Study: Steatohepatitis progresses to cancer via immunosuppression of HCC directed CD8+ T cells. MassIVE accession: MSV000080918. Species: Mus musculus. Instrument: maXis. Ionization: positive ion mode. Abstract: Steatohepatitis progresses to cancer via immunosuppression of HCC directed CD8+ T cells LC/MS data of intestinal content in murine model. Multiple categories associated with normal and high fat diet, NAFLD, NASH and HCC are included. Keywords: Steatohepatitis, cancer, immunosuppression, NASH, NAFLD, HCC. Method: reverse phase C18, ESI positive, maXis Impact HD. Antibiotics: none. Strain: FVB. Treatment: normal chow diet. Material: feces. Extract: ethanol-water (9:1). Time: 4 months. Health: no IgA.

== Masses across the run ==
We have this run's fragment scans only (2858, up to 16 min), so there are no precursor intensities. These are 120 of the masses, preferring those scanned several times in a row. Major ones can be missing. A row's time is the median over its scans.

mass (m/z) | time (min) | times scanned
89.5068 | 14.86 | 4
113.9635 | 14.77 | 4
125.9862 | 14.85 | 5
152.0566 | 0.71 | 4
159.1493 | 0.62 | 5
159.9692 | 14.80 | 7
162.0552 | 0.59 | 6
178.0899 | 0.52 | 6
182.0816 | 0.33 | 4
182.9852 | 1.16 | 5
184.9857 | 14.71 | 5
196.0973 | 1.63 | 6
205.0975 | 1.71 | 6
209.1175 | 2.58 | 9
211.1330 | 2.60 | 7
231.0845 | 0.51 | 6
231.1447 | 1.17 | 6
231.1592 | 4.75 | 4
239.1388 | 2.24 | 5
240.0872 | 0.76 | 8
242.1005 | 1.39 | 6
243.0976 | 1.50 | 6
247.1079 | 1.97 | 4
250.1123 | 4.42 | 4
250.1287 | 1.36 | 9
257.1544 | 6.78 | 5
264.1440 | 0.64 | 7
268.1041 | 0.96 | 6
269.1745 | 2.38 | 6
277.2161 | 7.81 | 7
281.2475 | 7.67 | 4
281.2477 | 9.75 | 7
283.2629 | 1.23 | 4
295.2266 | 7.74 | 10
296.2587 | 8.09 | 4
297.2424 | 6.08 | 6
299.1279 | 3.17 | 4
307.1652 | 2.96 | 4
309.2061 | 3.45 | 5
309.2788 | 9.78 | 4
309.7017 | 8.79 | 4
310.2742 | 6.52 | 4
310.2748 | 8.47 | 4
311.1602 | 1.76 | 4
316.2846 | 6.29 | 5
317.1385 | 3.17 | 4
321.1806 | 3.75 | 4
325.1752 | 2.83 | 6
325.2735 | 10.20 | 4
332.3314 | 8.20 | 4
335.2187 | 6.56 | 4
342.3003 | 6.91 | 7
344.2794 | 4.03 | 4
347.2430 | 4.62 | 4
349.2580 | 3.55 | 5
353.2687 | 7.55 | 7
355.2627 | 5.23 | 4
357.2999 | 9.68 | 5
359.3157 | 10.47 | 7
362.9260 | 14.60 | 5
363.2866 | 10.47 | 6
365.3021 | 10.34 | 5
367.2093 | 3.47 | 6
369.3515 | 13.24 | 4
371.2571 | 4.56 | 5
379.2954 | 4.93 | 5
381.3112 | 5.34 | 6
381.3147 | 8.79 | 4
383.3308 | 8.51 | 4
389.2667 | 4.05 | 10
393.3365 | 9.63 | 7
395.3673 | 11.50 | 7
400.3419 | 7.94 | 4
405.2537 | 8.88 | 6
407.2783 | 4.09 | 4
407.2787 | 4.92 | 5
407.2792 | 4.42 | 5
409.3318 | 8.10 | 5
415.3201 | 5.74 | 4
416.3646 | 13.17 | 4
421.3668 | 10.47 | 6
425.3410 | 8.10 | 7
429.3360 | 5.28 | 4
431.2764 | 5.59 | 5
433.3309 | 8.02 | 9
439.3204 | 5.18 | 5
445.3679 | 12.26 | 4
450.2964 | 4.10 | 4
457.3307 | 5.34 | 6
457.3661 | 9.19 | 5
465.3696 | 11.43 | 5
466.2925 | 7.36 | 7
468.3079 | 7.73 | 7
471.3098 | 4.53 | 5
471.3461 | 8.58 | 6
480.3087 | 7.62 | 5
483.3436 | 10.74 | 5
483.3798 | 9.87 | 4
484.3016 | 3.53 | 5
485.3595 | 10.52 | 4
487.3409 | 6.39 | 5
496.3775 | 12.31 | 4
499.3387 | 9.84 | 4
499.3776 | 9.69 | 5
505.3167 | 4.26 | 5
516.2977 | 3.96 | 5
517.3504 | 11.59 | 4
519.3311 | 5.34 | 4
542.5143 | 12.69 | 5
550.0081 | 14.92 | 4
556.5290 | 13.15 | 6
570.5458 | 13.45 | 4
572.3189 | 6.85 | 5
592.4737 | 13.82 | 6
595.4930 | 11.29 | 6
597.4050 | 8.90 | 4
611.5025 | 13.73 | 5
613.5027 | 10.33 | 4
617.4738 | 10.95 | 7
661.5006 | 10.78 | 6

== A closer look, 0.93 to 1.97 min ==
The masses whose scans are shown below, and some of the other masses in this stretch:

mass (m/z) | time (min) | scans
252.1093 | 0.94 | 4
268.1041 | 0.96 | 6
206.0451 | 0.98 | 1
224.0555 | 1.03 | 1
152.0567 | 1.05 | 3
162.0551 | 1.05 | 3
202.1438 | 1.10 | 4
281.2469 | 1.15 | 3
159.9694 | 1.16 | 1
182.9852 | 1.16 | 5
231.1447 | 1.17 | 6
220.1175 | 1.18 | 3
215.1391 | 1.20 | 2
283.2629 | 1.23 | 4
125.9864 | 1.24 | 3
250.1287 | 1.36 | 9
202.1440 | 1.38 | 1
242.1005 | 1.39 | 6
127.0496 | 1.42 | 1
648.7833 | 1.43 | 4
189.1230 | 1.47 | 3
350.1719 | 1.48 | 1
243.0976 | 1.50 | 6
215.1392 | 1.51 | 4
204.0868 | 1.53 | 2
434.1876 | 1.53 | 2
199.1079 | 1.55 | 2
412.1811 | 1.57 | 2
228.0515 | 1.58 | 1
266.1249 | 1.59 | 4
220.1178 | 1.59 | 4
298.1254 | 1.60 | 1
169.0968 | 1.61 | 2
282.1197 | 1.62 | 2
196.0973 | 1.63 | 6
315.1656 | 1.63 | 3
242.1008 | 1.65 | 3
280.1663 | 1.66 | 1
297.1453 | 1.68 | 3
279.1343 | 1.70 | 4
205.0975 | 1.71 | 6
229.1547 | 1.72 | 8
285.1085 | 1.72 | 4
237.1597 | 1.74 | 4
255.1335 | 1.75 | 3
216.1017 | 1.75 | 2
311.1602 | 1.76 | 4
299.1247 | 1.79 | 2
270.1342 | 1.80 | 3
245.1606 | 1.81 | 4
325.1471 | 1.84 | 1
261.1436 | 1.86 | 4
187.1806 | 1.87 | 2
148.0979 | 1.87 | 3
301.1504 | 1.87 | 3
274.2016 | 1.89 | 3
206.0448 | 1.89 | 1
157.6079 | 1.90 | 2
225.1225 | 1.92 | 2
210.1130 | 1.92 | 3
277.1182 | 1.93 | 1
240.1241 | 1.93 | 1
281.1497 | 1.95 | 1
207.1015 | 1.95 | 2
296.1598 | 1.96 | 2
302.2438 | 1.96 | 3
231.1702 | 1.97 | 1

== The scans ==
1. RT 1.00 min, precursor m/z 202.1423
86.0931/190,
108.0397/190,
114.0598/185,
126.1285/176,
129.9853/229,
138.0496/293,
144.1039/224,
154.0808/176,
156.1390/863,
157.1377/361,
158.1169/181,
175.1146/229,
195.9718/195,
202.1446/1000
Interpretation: No annotation.

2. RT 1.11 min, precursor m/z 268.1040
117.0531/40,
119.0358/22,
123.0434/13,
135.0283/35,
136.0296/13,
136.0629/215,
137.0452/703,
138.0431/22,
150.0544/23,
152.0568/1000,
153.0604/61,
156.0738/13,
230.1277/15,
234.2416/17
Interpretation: C10H14N5O4+; most likely C10H13N5O4 as [M+H]+. No structure assigned. Confidence 0.97. Class: Purine nucleosides.
Chance of each structure for C10H13N5O4 [M+H]+:
  2'-Deoxyguanosine, N=c1nc(O)c2ncn(C3CC(O)C(CO)O3)c2[nH]1: 14%
  other: 86%
Peak formulas, by exact mass:
  136.0629 C7H8N2O+•
  137.0452 C5H5N4O+
  152.0568 C5H6N5O+

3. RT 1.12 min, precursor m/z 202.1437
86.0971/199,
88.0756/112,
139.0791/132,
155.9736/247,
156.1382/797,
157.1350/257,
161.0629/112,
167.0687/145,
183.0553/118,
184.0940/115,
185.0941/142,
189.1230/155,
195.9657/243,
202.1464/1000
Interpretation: Precursor loses CH2O2 to 156.1382. Low-mass fragments fit 156.1382 C9H18NO+, 88.0756 C4H10NO+, 86.0971 C5H12N+. Often a marker: 86.0971 (leucine or isoleucine immonium); isomers are possible.

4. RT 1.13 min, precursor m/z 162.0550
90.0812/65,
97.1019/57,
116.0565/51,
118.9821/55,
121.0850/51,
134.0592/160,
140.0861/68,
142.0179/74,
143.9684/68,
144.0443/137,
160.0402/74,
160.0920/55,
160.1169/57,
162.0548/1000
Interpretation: C9H8NO2+; most likely C9H7NO2 as [M+H]+. No structure assigned.

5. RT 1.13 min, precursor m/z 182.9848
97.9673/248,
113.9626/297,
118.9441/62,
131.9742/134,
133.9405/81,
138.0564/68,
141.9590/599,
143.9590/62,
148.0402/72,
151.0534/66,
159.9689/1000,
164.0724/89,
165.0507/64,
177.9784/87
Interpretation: Likely inorganic or metal-containing ion. Confidence 0.80.

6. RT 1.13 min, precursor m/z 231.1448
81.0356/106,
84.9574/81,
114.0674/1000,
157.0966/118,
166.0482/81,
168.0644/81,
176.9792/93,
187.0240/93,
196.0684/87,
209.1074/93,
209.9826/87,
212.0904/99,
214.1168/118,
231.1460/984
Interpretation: Ion formula probably C9H19N4O3+. Confidence 0.81.
Peak formulas, by exact mass:
  157.0966 C7H13N2O2+ (C2H6N2O lost)
  231.1460 precursor

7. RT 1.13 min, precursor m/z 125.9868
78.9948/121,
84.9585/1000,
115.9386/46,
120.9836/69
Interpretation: Ion formula probably C3H6Cl2N+. This scan alone may not settle the call. Some main peaks are unassigned, so the spectrum may be mixed.

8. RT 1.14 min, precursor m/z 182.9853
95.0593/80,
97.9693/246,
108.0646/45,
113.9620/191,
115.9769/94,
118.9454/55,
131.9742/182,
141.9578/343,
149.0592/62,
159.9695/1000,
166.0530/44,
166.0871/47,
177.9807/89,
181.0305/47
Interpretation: Likely inorganic or metal-containing ion. Confidence 0.80.

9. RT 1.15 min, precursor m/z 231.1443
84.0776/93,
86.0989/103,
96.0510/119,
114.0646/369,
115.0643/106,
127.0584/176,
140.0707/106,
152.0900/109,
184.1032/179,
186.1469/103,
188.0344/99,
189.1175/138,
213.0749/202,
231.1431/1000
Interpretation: Low-mass fragments fit 140.0707 C7H10NO2+.

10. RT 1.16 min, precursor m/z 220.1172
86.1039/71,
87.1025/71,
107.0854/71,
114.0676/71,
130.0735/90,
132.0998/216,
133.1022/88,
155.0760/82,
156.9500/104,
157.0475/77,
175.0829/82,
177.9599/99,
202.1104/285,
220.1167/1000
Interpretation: Composition C9H18NO5+; not identified further. This scan alone may not settle the call.

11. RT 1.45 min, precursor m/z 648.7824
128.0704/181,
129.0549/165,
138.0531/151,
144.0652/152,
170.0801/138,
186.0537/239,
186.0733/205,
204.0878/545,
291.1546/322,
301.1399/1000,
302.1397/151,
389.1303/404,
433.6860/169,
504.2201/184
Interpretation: Low-mass fragments fit 144.0652 C6H10NO3+, 129.0549 C6H9O3+, 128.0704 C6H10NO2+.

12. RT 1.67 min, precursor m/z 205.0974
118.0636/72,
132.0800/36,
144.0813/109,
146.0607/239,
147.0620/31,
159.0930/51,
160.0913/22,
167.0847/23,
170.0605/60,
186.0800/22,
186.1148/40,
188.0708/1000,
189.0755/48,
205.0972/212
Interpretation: Neutral formula C11H12N2O2 ([M+H]+); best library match Tryptophan, SMILES NC(Cc1c[nH]c2ccccc12)C(=O)O. Alternative with the same formula: O=C(O)CNCc1c[nH]c2ccccc12. (Organoheterocyclic compounds / Indoles and derivatives).
Peak formulas, by exact mass:
  132.0800 C9H10N+ (C2H3NO2 lost)
  144.0813 C10H10N+ (CH3NO2 lost)
  146.0607 C9H8NO+ (C2H5NO lost)
  170.0605 C11H8NO+ (H2O + NH3 lost)
  188.0708 C11H10NO2+ (NH3 lost)
  205.0972 precursor

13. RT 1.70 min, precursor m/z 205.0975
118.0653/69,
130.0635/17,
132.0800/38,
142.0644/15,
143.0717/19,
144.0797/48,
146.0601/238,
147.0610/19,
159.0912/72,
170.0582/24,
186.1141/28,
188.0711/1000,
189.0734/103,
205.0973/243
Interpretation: Tryptophan, C11H12N2O2, [M+H]+, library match (level 2). SMILES NC(Cc1c[nH]c2ccccc12)C(=O)O Could also be O=C(O)CNCc1c[nH]c2ccccc12. Belongs to Indoles and derivatives.
Peak formulas, by exact mass:
  118.0653 C8H8N+ (C3H5NO2 lost)
  132.0800 C9H10N+ (C2H3NO2 lost)
  146.0601 C9H8NO+ (C2H5NO lost)
  159.0912 C10H11N2+ (CH2O2 lost)
  188.0711 C11H10NO2+ (NH3 lost)
  205.0973 precursor

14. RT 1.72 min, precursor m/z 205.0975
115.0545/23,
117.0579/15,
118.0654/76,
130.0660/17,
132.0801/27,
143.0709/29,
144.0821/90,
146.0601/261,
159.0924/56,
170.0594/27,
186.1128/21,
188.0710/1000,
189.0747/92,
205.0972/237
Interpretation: Level 2: Tryptophan | C11H12N2O2 | [M+H]+ | NC(Cc1c[nH]c2ccccc12)C(=O)O Alternative with the same formula: O=C(O)CNCc1c[nH]c2ccccc12. Compound class: Organoheterocyclic compounds / Indoles and derivatives.
Peak formulas, by exact mass:
  118.0654 C8H8N+ (C3H5NO2 lost)
  132.0801 C9H10N+ (C2H3NO2 lost)
  146.0601 C9H8NO+ (C2H5NO lost)
  159.0924 C10H11N2+ (CH2O2 lost)
  170.0594 C11H8NO+ (H2O + NH3 lost)
  188.0710 C11H10NO2+ (NH3 lost)
  205.0972 precursor

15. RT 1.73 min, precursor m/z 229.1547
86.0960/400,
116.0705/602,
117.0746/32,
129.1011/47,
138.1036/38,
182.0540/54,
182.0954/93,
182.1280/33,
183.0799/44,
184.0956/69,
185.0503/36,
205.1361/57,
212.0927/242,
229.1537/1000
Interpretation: C11H21N2O3+; most likely C11H20N2O3 as [M+H]+. No structure assigned. Confidence 0.94. Class: Carboxylic acids and derivatives.
Chance of each structure for C11H20N2O3 [M+H]+:
  H-Ile-Pro-OH, CCC(C)C(N)C(=O)N1CCCC1C(=O)O: 12%
  Leucylproline, CC(C)CC(N)C(=O)N1CCCC1C(=O)O: 9%
  other: 79%
Peak formulas, by exact mass:
  86.0960 C5H12N+
  116.0705 C5H10NO2+
  229.1537 precursor

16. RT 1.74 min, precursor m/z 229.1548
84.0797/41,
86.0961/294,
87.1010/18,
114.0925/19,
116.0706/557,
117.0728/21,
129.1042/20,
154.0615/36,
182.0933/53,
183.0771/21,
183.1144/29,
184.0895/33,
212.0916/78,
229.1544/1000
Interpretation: C11H21N2O3+; most likely C11H20N2O3 as [M+H]+. No structure assigned. Confidence 0.98. Class: Carboxylic acids and derivatives.
Chance of each structure for C11H20N2O3 [M+H]+:
  H-Ile-Pro-OH, CCC(C)C(N)C(=O)N1CCCC1C(=O)O: 14%
  Leucylproline, CC(C)CC(N)C(=O)N1CCCC1C(=O)O: 9%
  other: 77%
Peak formulas, by exact mass:
  86.0961 C5H12N+
  116.0706 C5H10NO2+
  229.1544 precursor

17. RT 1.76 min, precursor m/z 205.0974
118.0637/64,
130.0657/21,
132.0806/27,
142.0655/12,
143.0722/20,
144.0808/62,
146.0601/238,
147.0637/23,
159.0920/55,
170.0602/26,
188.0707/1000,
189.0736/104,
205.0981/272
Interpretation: Neutral formula C11H12N2O2 ([M+H]+); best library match Tryptophan, SMILES NC(Cc1c[nH]c2ccccc12)C(=O)O. The isomer O=C(O)CNCc1c[nH]c2ccccc12 fits about as well. (Organoheterocyclic compounds > Indoles and derivatives).
Peak formulas, by exact mass:
  132.0806 C9H10N+ (C2H3NO2 lost)
  144.0808 C10H10N+ (CH3NO2 lost)
  146.0601 C9H8NO+ (C2H5NO lost)
  159.0920 C10H11N2+ (CH2O2 lost)
  170.0602 C11H8NO+ (H2O + NH3 lost)
  188.0707 C11H10NO2+ (NH3 lost)
  205.0981 precursor

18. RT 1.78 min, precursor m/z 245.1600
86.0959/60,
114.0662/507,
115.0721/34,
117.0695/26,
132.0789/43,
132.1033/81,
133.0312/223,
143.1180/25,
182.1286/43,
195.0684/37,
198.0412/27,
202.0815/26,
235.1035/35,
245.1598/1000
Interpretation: Ion formula probably C10H21N4O3+. This scan alone may not settle the call. Confidence 0.78.
Peak formulas, by exact mass:
  86.0959 C5H12N+
  114.0662 C4H8N3O+
  143.1180 C7H15N2O+
  182.1286 C9H16N3O+ (CH5NO2 lost)
  245.1598 precursor

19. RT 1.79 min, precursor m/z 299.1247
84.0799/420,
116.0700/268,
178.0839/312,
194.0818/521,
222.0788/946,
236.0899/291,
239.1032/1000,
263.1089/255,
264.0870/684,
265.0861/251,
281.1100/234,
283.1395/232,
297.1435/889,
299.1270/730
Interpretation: Precursor loses H2O + NH3 to 264.0870, C2H4O2 to 239.1032. Low-mass fragments fit 116.0700 C5H10NO2+.

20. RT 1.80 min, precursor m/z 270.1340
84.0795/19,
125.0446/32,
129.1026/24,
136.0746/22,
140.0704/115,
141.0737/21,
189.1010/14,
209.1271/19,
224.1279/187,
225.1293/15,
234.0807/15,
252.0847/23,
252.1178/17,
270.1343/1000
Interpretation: Ion formula probably C13H20NO5+. Confidence 0.63.
Peak formulas, by exact mass:
  125.0446 C3H9O5+
  140.0704 C7H10NO2+
  224.1279 C12H18NO3+ (CH2O2 lost)
  270.1343 precursor

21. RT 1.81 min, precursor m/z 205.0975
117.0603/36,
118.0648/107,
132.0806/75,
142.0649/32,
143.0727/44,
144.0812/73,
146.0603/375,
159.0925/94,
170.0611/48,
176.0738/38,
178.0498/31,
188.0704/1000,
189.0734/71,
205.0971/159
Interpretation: [M+H]+, C11H12N2O2, NC(Cc1c[nH]c2ccccc12)C(=O)O, Tryptophan [level 2] The isomer O=C(O)CNCc1c[nH]c2ccccc12 fits about as well. Compound class: Organoheterocyclic compounds > Indoles and derivatives.
Peak formulas, by exact mass:
  118.0648 C8H8N+ (C3H5NO2 lost)
  132.0806 C9H10N+ (C2H3NO2 lost)
  142.0649 C10H8N+ (CH5NO2 lost)
  144.0812 C10H10N+ (CH3NO2 lost)
  146.0603 C9H8NO+ (C2H5NO lost)
  159.0925 C10H11N2+ (CH2O2 lost)
  188.0704 C11H10NO2+ (NH3 lost)
  205.0971 precursor

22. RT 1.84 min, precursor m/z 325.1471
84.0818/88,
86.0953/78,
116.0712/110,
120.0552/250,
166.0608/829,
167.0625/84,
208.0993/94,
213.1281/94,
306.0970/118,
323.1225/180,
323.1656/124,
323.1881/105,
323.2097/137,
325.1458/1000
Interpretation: Low-mass fragments fit 120.0552 C6H6N3+, 116.0712 C5H10NO2+.

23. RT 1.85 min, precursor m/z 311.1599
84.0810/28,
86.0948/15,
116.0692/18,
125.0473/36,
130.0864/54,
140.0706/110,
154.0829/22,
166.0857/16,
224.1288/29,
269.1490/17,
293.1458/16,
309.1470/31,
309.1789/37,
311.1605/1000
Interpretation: Ion formula probably C15H23N2O5+. Confidence 0.60.
Peak formulas, by exact mass:
  84.0810 C5H10N+
  125.0473 C6H7NO2+•
  130.0864 C6H12NO2+
  140.0706 C7H10NO2+
  166.0857 C9H12NO2+
  224.1288 C12H18NO3+ (C3H5NO2 lost)
  269.1490 C13H21N2O4+ (C2H2O lost)
  311.1605 precursor

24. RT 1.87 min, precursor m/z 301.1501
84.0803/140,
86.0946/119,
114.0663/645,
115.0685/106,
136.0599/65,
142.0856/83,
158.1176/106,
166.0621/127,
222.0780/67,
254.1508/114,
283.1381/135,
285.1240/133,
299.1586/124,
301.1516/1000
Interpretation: Ranked ion formulas (unconfirmed): C12H21N4O5+ 0.68. The first would be C12H20N4O5 as [M+H]+. If C12H21N4O5+: fragment formulas: 158.1176 C8H16NO2+, 142.0856 C7H12NO2+, 136.0599 C4H10NO4+, 114.0663 C4H8N3O+, 84.0803 C5H10N+.

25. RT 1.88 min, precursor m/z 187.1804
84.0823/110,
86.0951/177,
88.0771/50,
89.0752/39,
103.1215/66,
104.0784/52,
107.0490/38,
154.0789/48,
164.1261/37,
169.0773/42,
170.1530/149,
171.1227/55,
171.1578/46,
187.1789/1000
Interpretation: Precursor loses NH3 to 170.1530.

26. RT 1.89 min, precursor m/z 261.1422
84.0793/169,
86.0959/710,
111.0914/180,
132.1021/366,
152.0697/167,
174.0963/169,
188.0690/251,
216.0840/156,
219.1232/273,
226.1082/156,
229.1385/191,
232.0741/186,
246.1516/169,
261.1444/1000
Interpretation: Precursor loses C2H7N to 216.0840. Low-mass fragments fit 132.1021 C6H14NO2+, 111.0914 C6H11N2+, 86.0959 C5H12N+. Often a marker: 86.0959 (leucine or isoleucine immonium); isomers are possible.

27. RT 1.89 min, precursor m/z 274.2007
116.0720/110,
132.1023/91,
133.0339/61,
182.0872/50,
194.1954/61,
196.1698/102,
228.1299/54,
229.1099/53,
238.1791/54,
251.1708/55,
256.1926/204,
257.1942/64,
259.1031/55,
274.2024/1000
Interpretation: Ion formula probably C14H28NO4+.

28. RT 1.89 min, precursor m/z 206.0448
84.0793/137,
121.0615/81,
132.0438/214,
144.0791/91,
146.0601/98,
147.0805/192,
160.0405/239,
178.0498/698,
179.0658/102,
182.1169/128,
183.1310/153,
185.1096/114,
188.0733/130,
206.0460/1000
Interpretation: C10H8NO4+; most likely C10H7NO4 as [M+H]+. No structure assigned.

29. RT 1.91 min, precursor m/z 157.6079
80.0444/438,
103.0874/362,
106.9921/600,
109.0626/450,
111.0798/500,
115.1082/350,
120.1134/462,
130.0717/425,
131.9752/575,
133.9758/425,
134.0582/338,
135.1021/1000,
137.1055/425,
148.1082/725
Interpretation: No annotation.

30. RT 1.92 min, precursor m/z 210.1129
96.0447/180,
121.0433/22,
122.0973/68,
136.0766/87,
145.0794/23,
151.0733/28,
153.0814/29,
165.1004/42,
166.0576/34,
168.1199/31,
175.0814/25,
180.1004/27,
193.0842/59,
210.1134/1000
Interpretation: Composition C11H16NO3+; not identified further. This scan alone may not settle the call.

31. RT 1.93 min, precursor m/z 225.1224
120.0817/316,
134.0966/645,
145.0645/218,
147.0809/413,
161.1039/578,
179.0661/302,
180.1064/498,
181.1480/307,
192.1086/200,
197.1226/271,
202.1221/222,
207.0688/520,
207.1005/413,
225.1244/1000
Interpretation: Ion formula probably C11H17N2O3+. This scan alone may not settle the call.

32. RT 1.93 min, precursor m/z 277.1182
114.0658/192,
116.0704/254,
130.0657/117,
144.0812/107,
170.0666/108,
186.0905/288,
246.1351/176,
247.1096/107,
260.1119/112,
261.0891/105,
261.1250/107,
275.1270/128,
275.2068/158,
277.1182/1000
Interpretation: Ion formula probably C14H17N2O4+.

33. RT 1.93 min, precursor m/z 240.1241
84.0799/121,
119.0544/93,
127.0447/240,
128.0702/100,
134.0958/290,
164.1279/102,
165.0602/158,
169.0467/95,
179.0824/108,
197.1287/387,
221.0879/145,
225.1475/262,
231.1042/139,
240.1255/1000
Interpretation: Low-mass fragments fit 164.1279 C7H18NO3+, 134.0958 C9H12N+.

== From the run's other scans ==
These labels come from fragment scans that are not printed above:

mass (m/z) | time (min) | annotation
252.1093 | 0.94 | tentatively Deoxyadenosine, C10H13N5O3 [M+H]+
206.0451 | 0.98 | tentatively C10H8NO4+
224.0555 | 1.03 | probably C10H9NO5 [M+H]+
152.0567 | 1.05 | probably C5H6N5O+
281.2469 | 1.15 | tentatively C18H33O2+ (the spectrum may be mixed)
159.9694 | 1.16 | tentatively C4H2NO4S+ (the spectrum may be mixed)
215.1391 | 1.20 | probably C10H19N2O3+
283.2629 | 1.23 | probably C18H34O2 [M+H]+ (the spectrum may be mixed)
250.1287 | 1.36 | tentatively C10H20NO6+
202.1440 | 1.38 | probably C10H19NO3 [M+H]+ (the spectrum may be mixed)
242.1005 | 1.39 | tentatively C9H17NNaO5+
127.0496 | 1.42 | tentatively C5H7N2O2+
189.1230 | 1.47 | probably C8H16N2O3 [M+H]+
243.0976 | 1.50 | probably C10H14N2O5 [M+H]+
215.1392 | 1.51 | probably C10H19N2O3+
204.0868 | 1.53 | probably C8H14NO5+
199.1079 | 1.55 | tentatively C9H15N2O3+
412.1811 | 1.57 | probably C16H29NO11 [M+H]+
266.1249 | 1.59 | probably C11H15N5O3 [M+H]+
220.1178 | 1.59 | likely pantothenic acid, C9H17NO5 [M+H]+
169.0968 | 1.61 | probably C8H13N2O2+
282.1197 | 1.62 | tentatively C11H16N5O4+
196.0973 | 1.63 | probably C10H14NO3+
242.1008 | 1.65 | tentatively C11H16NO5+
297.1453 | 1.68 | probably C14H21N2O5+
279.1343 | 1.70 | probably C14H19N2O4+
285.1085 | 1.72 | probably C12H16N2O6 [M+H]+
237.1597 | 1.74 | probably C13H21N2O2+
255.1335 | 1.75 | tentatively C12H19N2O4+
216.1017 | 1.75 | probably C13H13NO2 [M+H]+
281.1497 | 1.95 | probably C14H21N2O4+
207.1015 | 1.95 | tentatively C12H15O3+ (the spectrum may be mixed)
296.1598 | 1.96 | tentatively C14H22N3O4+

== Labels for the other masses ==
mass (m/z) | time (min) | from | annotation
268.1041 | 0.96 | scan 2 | probably C10H13N5O4 [M+H]+
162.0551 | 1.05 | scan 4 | probably C9H7NO2 [M+H]+
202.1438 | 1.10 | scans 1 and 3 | unknown
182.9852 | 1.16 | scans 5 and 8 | probably an inorganic or metal-containing ion
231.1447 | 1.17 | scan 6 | tentatively C9H19N4O3+
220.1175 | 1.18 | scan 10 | probably C9H18NO5+
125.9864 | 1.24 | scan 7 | tentatively C3H6Cl2N+ (the spectrum may be mixed)
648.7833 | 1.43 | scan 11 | unknown
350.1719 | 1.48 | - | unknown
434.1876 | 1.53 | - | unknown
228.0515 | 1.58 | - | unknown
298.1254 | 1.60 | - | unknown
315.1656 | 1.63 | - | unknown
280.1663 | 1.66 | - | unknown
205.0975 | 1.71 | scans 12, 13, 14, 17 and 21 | putatively Tryptophan or an isomer, C11H12N2O2 [M+H]+
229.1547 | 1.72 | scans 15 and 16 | probably C11H20N2O3 [M+H]+
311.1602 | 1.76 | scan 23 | tentatively C15H23N2O5+
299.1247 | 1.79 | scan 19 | unknown
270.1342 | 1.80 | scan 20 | tentatively C13H20NO5+
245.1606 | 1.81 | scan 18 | tentatively C10H21N4O3+
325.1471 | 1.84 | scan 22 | unknown
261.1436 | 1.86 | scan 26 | unknown
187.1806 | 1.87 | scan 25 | unknown
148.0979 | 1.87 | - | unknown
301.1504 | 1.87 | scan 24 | unknown
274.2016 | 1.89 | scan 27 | tentatively C14H28NO4+
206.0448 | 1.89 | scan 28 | probably C10H7NO4 [M+H]+
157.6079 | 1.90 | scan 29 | unknown
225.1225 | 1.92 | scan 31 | tentatively C11H17N2O3+
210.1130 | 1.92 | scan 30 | probably C11H16NO3+
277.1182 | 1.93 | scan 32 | tentatively C14H17N2O4+
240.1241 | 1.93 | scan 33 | unknown
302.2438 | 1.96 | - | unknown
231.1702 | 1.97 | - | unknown